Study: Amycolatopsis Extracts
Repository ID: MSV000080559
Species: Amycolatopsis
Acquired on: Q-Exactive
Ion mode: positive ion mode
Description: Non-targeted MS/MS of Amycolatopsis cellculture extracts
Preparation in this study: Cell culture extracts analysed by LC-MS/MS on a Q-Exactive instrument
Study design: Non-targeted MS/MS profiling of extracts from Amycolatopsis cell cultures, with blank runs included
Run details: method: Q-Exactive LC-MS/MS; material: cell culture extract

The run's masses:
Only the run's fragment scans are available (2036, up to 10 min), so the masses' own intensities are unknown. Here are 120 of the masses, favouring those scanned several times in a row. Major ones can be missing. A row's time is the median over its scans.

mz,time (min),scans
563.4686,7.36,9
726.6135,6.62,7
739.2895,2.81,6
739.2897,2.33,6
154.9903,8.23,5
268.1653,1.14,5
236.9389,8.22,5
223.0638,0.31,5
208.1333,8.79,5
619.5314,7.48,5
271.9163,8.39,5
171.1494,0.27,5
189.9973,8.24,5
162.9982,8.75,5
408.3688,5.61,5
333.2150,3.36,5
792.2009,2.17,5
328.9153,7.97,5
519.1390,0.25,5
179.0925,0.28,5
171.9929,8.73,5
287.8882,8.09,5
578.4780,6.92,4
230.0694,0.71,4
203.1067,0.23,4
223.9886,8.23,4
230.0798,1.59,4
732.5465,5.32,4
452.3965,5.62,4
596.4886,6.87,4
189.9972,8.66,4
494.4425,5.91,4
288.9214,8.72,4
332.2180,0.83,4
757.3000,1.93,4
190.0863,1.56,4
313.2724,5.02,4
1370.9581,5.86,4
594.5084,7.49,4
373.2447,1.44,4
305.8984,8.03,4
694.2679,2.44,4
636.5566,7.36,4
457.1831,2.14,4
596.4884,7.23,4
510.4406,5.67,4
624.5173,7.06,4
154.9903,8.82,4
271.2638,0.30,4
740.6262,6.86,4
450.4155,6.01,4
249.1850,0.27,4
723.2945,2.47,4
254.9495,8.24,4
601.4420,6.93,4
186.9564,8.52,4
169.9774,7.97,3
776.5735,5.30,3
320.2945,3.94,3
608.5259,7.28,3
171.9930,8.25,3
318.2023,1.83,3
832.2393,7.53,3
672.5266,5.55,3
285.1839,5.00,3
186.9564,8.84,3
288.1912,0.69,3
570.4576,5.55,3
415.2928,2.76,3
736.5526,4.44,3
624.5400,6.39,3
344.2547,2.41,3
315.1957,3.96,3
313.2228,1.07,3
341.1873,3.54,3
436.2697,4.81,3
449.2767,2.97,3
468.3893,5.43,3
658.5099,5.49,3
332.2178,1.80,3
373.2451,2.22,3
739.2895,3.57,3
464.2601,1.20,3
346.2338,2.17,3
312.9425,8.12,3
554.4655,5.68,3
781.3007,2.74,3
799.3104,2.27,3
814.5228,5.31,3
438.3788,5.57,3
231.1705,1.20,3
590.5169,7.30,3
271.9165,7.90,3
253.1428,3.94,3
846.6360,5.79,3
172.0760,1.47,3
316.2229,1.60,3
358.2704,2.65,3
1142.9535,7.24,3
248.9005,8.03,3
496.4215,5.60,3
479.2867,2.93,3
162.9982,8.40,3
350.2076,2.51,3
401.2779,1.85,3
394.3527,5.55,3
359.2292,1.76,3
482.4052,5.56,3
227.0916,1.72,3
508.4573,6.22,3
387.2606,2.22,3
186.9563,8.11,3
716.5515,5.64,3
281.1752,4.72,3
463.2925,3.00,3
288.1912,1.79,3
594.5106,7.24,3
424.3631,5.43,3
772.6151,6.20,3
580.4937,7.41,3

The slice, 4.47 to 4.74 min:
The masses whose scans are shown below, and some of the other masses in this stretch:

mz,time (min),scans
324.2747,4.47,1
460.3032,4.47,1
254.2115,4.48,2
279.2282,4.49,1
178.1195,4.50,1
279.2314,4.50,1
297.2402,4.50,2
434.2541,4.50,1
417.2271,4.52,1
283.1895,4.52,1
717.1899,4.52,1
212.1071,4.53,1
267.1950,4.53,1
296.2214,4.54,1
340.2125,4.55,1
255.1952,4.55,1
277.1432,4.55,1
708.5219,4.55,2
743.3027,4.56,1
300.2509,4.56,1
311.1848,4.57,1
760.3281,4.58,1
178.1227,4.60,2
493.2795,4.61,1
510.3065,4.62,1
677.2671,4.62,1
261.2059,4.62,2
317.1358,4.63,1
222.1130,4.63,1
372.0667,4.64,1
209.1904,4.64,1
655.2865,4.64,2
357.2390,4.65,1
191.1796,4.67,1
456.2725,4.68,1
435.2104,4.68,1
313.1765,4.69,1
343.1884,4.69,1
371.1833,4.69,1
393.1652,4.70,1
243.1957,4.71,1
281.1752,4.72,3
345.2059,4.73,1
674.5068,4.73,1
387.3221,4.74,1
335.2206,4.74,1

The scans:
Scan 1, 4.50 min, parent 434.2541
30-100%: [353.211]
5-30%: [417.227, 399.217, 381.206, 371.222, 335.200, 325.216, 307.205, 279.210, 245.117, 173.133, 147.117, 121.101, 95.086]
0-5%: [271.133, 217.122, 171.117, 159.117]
Ion C24H36NO6+, likely [M+NH4]+ of C24H32O6; structure open. (p = 1.00).
Candidates for C24H32O6 [M+NH4]+, with the chance of each: Okilactomycin, C=C1C(=O)C2(C)C(=O)OC34CC(C)C(C(=O)O)=CC3CCCC(C)CC(C)C1OC24 0.10 | something else 0.90
Peaks: 95.086 C7H11+ | 121.101 C9H13+ | 147.117 C11H15+ | 159.117 C12H15+ | 171.117 C13H15+ | 173.133 C13H17+ | 217.122 C14H17O2+ | 245.117 C15H17O3+ | 271.133 C17H19O3+ | 279.210 C21H27+ | 307.205 C22H27O+ | 325.216 C22H29O2+ | 335.200 C23H27O2+ | 353.211 C23H29O3+ | 371.222 C23H31O4+ (loss of CH5NO2) | 381.206 C24H29O4+ (loss of 2 H2O + NH3) | 399.217 C24H31O5+ (loss of H2O + NH3) | 417.227 C24H33O6+ (loss of NH3)

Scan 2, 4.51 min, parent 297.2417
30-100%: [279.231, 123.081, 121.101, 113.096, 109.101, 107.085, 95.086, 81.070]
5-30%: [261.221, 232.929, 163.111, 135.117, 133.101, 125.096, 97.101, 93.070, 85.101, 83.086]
Ion formula C18H33O3+; adduct and structure open. (p = 1.00).
Peaks: 81.070 C6H9+ | 83.086 C6H11+ | 85.101 C6H13+ | 93.070 C7H9+ | 95.086 C7H11+ | 97.101 C7H13+ | 107.085 C8H11+ | 109.101 C8H13+ | 113.096 C7H13O+ | 121.101 C9H13+ | 123.081 C8H11O+ | 125.096 C8H13O+ | 133.101 C10H13+ | 135.117 C10H15+ | 163.111 C11H15O+ | 261.221 C18H29O+ (loss of 2 H2O) | 279.231 C18H31O2+ (loss of H2O)

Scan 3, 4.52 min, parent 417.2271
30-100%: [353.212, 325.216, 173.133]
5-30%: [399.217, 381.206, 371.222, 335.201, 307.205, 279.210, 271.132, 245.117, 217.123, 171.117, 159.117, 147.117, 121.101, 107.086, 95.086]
Elutes with scan 1, and together they fit one molecule, C24H32O6, as [M+NH4]+ there and [M+H]+ here. The ion is then C24H33O6+.
Peaks: 95.086 C7H11+ | 107.086 C8H11+ | 121.101 C9H13+ | 147.117 C11H15+ | 159.117 C12H15+ | 171.117 C13H15+ | 173.133 C13H17+ | 217.123 C14H17O2+ | 245.117 C15H17O3+ | 279.210 C21H27+ | 307.205 C22H27O+ | 325.216 C22H29O2+ (loss of C2H4O4) | 335.201 C23H27O2+ | 353.212 C23H29O3+ (loss of CH2O2 + H2O) | 371.222 C23H31O4+ (loss of CH2O2) | 381.206 C24H29O4+ (loss of 2 H2O) | 399.217 C24H31O5+ (loss of H2O)

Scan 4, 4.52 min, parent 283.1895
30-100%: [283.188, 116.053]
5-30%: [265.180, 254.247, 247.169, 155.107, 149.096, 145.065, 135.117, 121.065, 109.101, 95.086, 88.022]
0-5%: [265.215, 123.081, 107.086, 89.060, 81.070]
Precursor loses H2O to 265.180, 2 H2O to 247.169. Small ions: 149.096 C10H13O+, 135.117 C10H15+, 123.081 C8H11O+, 121.065 C8H9O+, 109.101 C8H13+, 95.086 C7H11+, 89.060 C4H9O2+, 81.070 C6H9+.

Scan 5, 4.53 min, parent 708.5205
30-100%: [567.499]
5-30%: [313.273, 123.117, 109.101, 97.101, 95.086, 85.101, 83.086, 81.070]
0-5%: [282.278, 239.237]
Ion formula C37H75NO9P+; adduct and structure open. (p = 0.96). Class: Glycerophospholipids.
Peaks: 81.070 C6H9+ | 83.086 C6H11+ | 85.101 C6H13+ | 95.086 C7H11+ | 97.101 C7H13+ | 109.101 C8H13+ | 123.117 C9H15+ | 239.237 C16H31O+ | 282.278 C18H36NO+ | 313.273 C19H37O3+ | 567.499 C35H67O5+

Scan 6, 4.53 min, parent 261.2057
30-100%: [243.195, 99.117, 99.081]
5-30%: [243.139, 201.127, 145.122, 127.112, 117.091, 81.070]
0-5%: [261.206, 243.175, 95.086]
Ion C14H29O4+, likely [M+H]+ of C14H28O4; structure open. (p = 0.98). Class: Fatty Acyls.
Peaks: 81.070 C6H9+ | 99.081 C6H11O+ | 99.117 C7H15+ | 117.091 C6H13O2+ | 127.112 C8H15O+ | 145.122 C8H17O2+ | 243.195 C14H27O3+ (loss of H2O) | 261.206 precursor

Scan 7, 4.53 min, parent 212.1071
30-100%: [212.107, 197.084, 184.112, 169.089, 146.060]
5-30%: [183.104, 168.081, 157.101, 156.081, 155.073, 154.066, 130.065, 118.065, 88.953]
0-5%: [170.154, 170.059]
Ion formula C14H14NO+; adduct and structure open. (p = 0.99).
Peaks: 118.065 C8H8N+ (loss of C6H6O) | 130.065 C9H8N+ (loss of C5H6O) | 146.060 C9H8NO+ (loss of C5H6) | 154.066 C11H8N+ (loss of C3H6O) | 155.073 C11H9N+• | 156.081 C11H10N+ (loss of C3H4O) | 157.101 C12H13+ (loss of C2HNO) | 168.081 C12H10N+ (loss of C2H4O) | 169.089 C12H11N+• | 184.112 C13H14N+ (loss of CO) | 197.084 C13H11NO+• | 212.107 precursor

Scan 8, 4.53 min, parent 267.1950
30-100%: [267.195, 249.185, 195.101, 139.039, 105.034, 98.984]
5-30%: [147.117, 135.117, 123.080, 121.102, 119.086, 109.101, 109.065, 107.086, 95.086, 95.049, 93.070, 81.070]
Ion C16H27O3+, likely [M+H]+ of C16H26O3; structure open. (p = 0.89).
Peaks: 81.070 C6H9+ | 93.070 C7H9+ | 95.049 C6H7O+ | 95.086 C7H11+ | 105.034 C7H5O+ | 107.086 C8H11+ | 109.065 C7H9O+ | 109.101 C8H13+ | 119.086 C9H11+ | 121.102 C9H13+ | 123.080 C8H11O+ | 135.117 C10H15+ | 139.039 C7H7O3+ | 147.117 C11H15+ | 195.101 C11H15O3+ (loss of C5H12) | 249.185 C16H25O2+ (loss of H2O) | 267.195 precursor

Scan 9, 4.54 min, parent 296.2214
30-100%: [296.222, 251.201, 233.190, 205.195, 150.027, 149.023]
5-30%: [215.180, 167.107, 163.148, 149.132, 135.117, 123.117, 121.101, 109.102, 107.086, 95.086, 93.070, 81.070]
Ion formula probably C17H30NO3+. (p = 0.81).
Peaks: 81.070 C6H9+ | 93.070 C7H9+ | 95.086 C7H11+ | 107.086 C8H11+ | 109.102 C8H13+ | 121.101 C9H13+ | 123.117 C9H15+ | 135.117 C10H15+ | 149.132 C11H17+ | 163.148 C12H19+ | 167.107 C10H15O2+ | 205.195 C15H25+ (loss of C2H5NO3) | 215.180 C16H23+ | 233.190 C16H25O+ (loss of CH5NO2) | 251.201 C16H27O2+ (loss of CH3NO) | 296.222 precursor

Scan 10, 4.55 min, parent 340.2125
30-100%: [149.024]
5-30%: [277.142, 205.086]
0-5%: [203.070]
Ion C18H30NO5+, likely [M+NH4]+ of C18H26O5; structure open. (p = 0.97). Class: Benzene and substituted derivatives.
Peaks: 149.024 C8H5O3+

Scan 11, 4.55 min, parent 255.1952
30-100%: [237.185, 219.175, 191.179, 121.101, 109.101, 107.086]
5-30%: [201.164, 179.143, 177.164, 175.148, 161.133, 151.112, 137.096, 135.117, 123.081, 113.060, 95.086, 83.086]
Ion formula C15H27O3+; adduct and structure open. (p = 1.00).
Peaks: 83.086 C6H11+ | 95.086 C7H11+ | 107.086 C8H11+ | 109.101 C8H13+ | 113.060 C6H9O2+ | 121.101 C9H13+ | 123.081 C8H11O+ | 135.117 C10H15+ | 137.096 C9H13O+ | 151.112 C10H15O+ | 161.133 C12H17+ | 175.148 C13H19+ | 177.164 C13H21+ (loss of C2H6O3) | 179.143 C12H19O+ (loss of C3H8O2) | 191.179 C14H23+ (loss of CH2O2 + H2O) | 201.164 C15H21+ (loss of 3 H2O) | 219.175 C15H23O+ (loss of 2 H2O) | 237.185 C15H25O2+ (loss of H2O)

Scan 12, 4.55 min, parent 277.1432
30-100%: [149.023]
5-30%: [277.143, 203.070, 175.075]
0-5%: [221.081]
Ion C16H21O4+, likely [M+H]+ of C16H20O4; structure open. (p = 0.70).
Peaks: 149.023 C8H5O3+ | 175.075 C11H11O2+ | 203.070 C12H11O3+ (loss of C4H10O) | 277.143 precursor

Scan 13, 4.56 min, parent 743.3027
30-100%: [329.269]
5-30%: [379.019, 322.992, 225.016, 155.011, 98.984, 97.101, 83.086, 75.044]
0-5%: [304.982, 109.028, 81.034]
Level 4: C30H52N2O17P+.
Peaks: 75.044 C3H7O2+ | 83.086 C6H11+ | 97.101 C7H13+ | 98.984 H4O4P+ | 109.028 C6H5O2+ | 155.011 C3H8O5P+ | 225.016 C6H10O7P+ | 329.269 C19H37O4+

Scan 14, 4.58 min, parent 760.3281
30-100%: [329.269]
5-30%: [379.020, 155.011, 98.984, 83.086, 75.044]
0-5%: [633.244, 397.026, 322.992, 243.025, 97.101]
Small ions: 83.086 C6H11+, 75.044 C3H7O2+.

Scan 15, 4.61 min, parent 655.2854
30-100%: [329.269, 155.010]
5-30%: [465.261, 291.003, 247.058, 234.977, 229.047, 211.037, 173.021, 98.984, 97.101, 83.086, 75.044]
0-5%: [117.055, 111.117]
Small ions: 97.101 C7H13+, 83.086 C6H11+, 75.044 C3H7O2+.

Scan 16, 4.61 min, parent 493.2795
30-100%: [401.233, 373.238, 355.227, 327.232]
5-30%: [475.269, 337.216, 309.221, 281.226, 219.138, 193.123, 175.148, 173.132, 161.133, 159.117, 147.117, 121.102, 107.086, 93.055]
Ion formula C27H41O8+; adduct and structure open. (p = 1.00).
Peaks: 93.055 C3H9O3+ | 107.086 C8H11+ | 121.102 C9H13+ | 147.117 C11H15+ | 159.117 C12H15+ | 161.133 C12H17+ | 173.132 C13H17+ | 175.148 C13H19+ | 193.123 C12H17O2+ | 219.138 C14H19O2+ | 281.226 C21H29+ | 309.221 C22H29O+ | 327.232 C22H31O2+ | 355.227 C23H31O3+ | 373.238 C23H33O4+ | 401.233 C24H33O5+ (loss of C3H8O3) | 475.269 C27H39O7+ (loss of H2O)

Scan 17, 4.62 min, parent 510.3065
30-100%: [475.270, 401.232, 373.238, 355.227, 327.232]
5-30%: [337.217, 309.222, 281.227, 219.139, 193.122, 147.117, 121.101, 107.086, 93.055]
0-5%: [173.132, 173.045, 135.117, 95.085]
Ion C27H44NO8+, likely [M+NH4]+ of C27H40O8; structure open. (p = 0.99).
Peaks: 93.055 C3H9O3+ | 95.085 C7H11+ | 107.086 C8H11+ | 121.101 C9H13+ | 135.117 C10H15+ | 147.117 C11H15+ | 173.045 C7H9O5+ | 173.132 C13H17+ | 193.122 C12H17O2+ | 219.139 C14H19O2+ | 281.227 C21H29+ | 327.232 C22H31O2+ | 373.238 C23H33O4+ | 401.232 C24H33O5+ | 475.270 C27H39O7+ (loss of H2O + NH3)

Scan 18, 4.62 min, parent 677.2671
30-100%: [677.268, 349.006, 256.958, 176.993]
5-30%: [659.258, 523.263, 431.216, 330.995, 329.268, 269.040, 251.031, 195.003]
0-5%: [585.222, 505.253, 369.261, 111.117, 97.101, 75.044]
Precursor loses H2O to 659.258. Small ions: 111.117 C8H15+, 97.101 C7H13+, 75.044 C3H7O2+.

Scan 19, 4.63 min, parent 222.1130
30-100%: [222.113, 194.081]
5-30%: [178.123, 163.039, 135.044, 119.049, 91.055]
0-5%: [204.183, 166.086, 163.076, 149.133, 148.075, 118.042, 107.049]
Ion C12H16NO3+, likely [M+H]+ of C12H15NO3; structure open. (p = 0.74).
Peaks: 91.055 C7H7+ | 107.049 C7H7O+ | 119.049 C8H7O+ | 135.044 C8H7O2+ (loss of C4H9NO) | 148.075 C9H10NO+ (loss of C3H6O2) | 163.039 C9H7O3+ (loss of C3H9N) | 163.076 C10H11O2+ (loss of C2H5NO) | 166.086 C9H12NO2+ (loss of C3H4O) | 178.123 C11H16NO+ (loss of CO2) | 194.081 C10H12NO3+ (loss of C2H4) | 222.113 precursor

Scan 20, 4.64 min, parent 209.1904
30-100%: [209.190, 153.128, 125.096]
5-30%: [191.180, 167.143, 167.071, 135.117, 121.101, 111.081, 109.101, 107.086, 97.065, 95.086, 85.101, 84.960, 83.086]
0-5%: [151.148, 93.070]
Ion formula C14H25O+; adduct and structure open. (p = 1.00).
Peaks: 83.086 C6H11+ | 85.101 C6H13+ | 93.070 C7H9+ | 95.086 C7H11+ | 97.065 C6H9O+ | 107.086 C8H11+ | 109.101 C8H13+ | 111.081 C7H11O+ (loss of C7H14) | 121.101 C9H13+ (loss of C5H12O) | 125.096 C8H13O+ (loss of C6H12) | 135.117 C10H15+ (loss of C4H10O) | 151.148 C11H19+ (loss of C3H6O) | 153.128 C10H17O+ (loss of C4H8) | 167.143 C11H19O+ (loss of C3H6) | 191.180 C14H23+ (loss of H2O) | 209.190 precursor

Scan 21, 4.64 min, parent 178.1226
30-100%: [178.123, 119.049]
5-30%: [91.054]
Ion formula C11H16NO+; adduct and structure open. (p = 1.00).
Candidates for C11H16NO [M]+, with the chance of each: trimethyl(phenacyl)azanium, C[N+](C)(C)CC(=O)c1ccccc1 0.28 | (2-formylphenyl)methyl-trimethylazanium, C[N+](C)(C)Cc1ccccc1C=O 0.18 | [(E)-2-(4-hydroxyphenyl)ethenyl]-trimethylazanium, C[N+](C)(C)C=Cc1ccc(O)cc1 0.13 | trimethyl-(4-methylbenzoyl)azanium, Cc1ccc(C(=O)[N+](C)(C)C)cc1 0.05 | something else 0.36
Peaks: 91.054 C7H7+ (loss of C4H9NO) | 119.049 C8H7O+ (loss of C3H9N) | 178.123 precursor

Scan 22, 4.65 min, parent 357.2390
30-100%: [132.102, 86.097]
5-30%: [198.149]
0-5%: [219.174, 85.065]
Ion C18H33N2O5+, likely [M+H]+ of C18H32N2O5; structure open. (p = 0.99). Class: Carboxylic acids and derivatives.
Peaks: 85.065 C5H9O+ | 86.097 C5H12N+ | 132.102 C6H14NO2+ | 198.149 C11H20NO2+

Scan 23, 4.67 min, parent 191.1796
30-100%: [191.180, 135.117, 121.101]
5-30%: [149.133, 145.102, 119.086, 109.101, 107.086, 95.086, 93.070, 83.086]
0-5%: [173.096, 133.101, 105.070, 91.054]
Ion formula C14H23+; adduct and structure open. (p = 1.00).
Peaks: 83.086 C6H11+ | 91.054 C7H7+ | 93.070 C7H9+ (loss of C7H14) | 95.086 C7H11+ (loss of C7H12) | 105.070 C8H9+ (loss of C6H14) | 107.086 C8H11+ (loss of C6H12) | 109.101 C8H13+ (loss of C6H10) | 119.086 C9H11+ (loss of C5H12) | 121.101 C9H13+ (loss of C5H10) | 135.117 C10H15+ (loss of C4H8) | 149.133 C11H17+ (loss of C3H6) | 191.180 precursor

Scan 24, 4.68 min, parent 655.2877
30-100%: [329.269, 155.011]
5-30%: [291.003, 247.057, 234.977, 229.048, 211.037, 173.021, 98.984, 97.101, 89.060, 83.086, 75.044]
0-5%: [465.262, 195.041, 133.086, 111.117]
Small ions: 97.101 C7H13+, 89.060 C4H9O2+, 83.086 C6H11+, 75.044 C3H7O2+.

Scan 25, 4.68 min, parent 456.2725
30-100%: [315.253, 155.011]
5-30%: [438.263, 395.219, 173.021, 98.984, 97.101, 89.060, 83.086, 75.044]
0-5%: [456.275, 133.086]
Ion C20H43NO8P+, likely [M+H]+ of C20H42NO8P; structure open. (p = 0.99). Class: Glycerophospholipids.
Peaks: 75.044 C3H7O2+ | 83.086 C6H11+ | 89.060 C4H9O2+ | 97.101 C7H13+ | 98.984 H4O4P+ | 155.011 C3H8O5P+ | 173.021 C3H10O6P+ | 315.253 C18H35O4+ | 395.219 C18H36O7P+ (loss of C2H7NO) | 438.263 C20H41NO7P+ (loss of H2O) | 456.275 precursor

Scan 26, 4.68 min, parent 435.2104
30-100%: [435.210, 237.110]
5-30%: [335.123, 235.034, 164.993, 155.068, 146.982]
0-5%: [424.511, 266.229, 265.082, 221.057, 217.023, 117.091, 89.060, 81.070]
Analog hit: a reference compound | CCCCOCCOP(=O)(OCCOCCCC)OCCOCCC(C)O | [M+Na]+ | delta -2.0157 | -H2. That gives C18H37O8P ([M+Na]+). The formula is firmer than the structure.
Peaks: 146.982 C2H5NaO4P+ | 155.068 C6H12NaO3+ | 164.993 C2H7NaO5P+ | 217.023 C6H11NaO5P+ | 235.034 C6H13NaO6P+ | 335.123 C12H25NaO7P+ | 435.210 precursor

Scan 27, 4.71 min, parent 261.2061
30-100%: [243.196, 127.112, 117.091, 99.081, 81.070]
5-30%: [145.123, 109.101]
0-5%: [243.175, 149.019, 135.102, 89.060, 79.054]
Ion C14H29O4+, likely [M+H]+ of C14H28O4; structure open. (p = 1.00). Class: Fatty Acyls.
Peaks: 79.054 C6H7+ | 81.070 C6H9+ | 99.081 C6H11O+ | 109.101 C8H13+ | 117.091 C6H13O2+ | 127.112 C8H15O+ | 135.102 C6H15O3+ | 145.123 C8H17O2+ | 243.196 C14H27O3+ (loss of H2O)

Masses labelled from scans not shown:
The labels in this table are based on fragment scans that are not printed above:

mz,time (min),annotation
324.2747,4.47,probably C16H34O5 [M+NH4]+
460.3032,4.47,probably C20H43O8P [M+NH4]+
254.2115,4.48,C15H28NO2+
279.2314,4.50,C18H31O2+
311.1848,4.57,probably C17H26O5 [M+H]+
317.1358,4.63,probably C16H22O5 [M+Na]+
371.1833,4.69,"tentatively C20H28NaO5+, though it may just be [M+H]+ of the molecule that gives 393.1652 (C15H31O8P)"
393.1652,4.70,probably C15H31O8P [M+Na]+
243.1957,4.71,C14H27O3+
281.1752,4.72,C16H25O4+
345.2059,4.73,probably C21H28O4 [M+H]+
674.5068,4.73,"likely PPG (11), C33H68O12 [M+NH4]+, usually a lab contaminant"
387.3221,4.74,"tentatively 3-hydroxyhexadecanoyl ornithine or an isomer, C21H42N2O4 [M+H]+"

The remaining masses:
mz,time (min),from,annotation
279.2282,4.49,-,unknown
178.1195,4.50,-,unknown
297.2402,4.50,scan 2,C18H33O3+
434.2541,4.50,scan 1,probably C24H32O6 [M+NH4]+
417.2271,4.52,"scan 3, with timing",probably [M+H]+ of the molecule that gives 434.2541 (C24H32O6)
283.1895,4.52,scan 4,unknown
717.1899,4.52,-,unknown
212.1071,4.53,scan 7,C14H14NO+
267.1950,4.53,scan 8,probably C16H26O3 [M+H]+
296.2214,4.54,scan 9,tentatively C17H30NO3+
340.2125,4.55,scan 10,probably C18H26O5 [M+NH4]+
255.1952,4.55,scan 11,C15H27O3+
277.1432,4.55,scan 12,probably C16H20O4 [M+H]+
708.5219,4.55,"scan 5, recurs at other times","C37H75NO9P+ (perhaps background, or a peak's tail)"
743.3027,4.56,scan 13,C30H52N2O17P+
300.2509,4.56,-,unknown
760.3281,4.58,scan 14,unknown
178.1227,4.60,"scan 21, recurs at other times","C11H16NO+ (perhaps background, or a peak's tail)"
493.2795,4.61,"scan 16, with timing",probably [M+H]+ of the molecule that gives 510.3065 (C27H40O8)
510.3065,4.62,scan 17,probably C27H40O8 [M+NH4]+
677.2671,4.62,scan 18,unknown
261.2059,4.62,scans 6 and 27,probably C14H28O4 [M+H]+
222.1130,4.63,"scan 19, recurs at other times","probably C12H15NO3 [M+H]+ (perhaps background, or a peak's tail)"
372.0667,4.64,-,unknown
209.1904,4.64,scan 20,C14H25O+
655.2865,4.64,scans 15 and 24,unknown
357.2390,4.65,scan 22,probably C18H32N2O5 [M+H]+
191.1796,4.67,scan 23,C14H23+
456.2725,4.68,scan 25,probably C20H42NO8P [M+H]+
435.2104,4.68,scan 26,probably C18H37O8P [M+Na]+
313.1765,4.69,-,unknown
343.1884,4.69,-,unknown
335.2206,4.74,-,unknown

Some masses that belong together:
- At 4.50 min, 2 masses probably come from one molecule, C24H32O6: 434.2541 [M+NH4]+ and 417.2271 [M+H]+.
- At 4.62 min, 2 masses probably come from one molecule, C27H40O8: 510.3065 [M+NH4]+ and 493.2795 [M+H]+.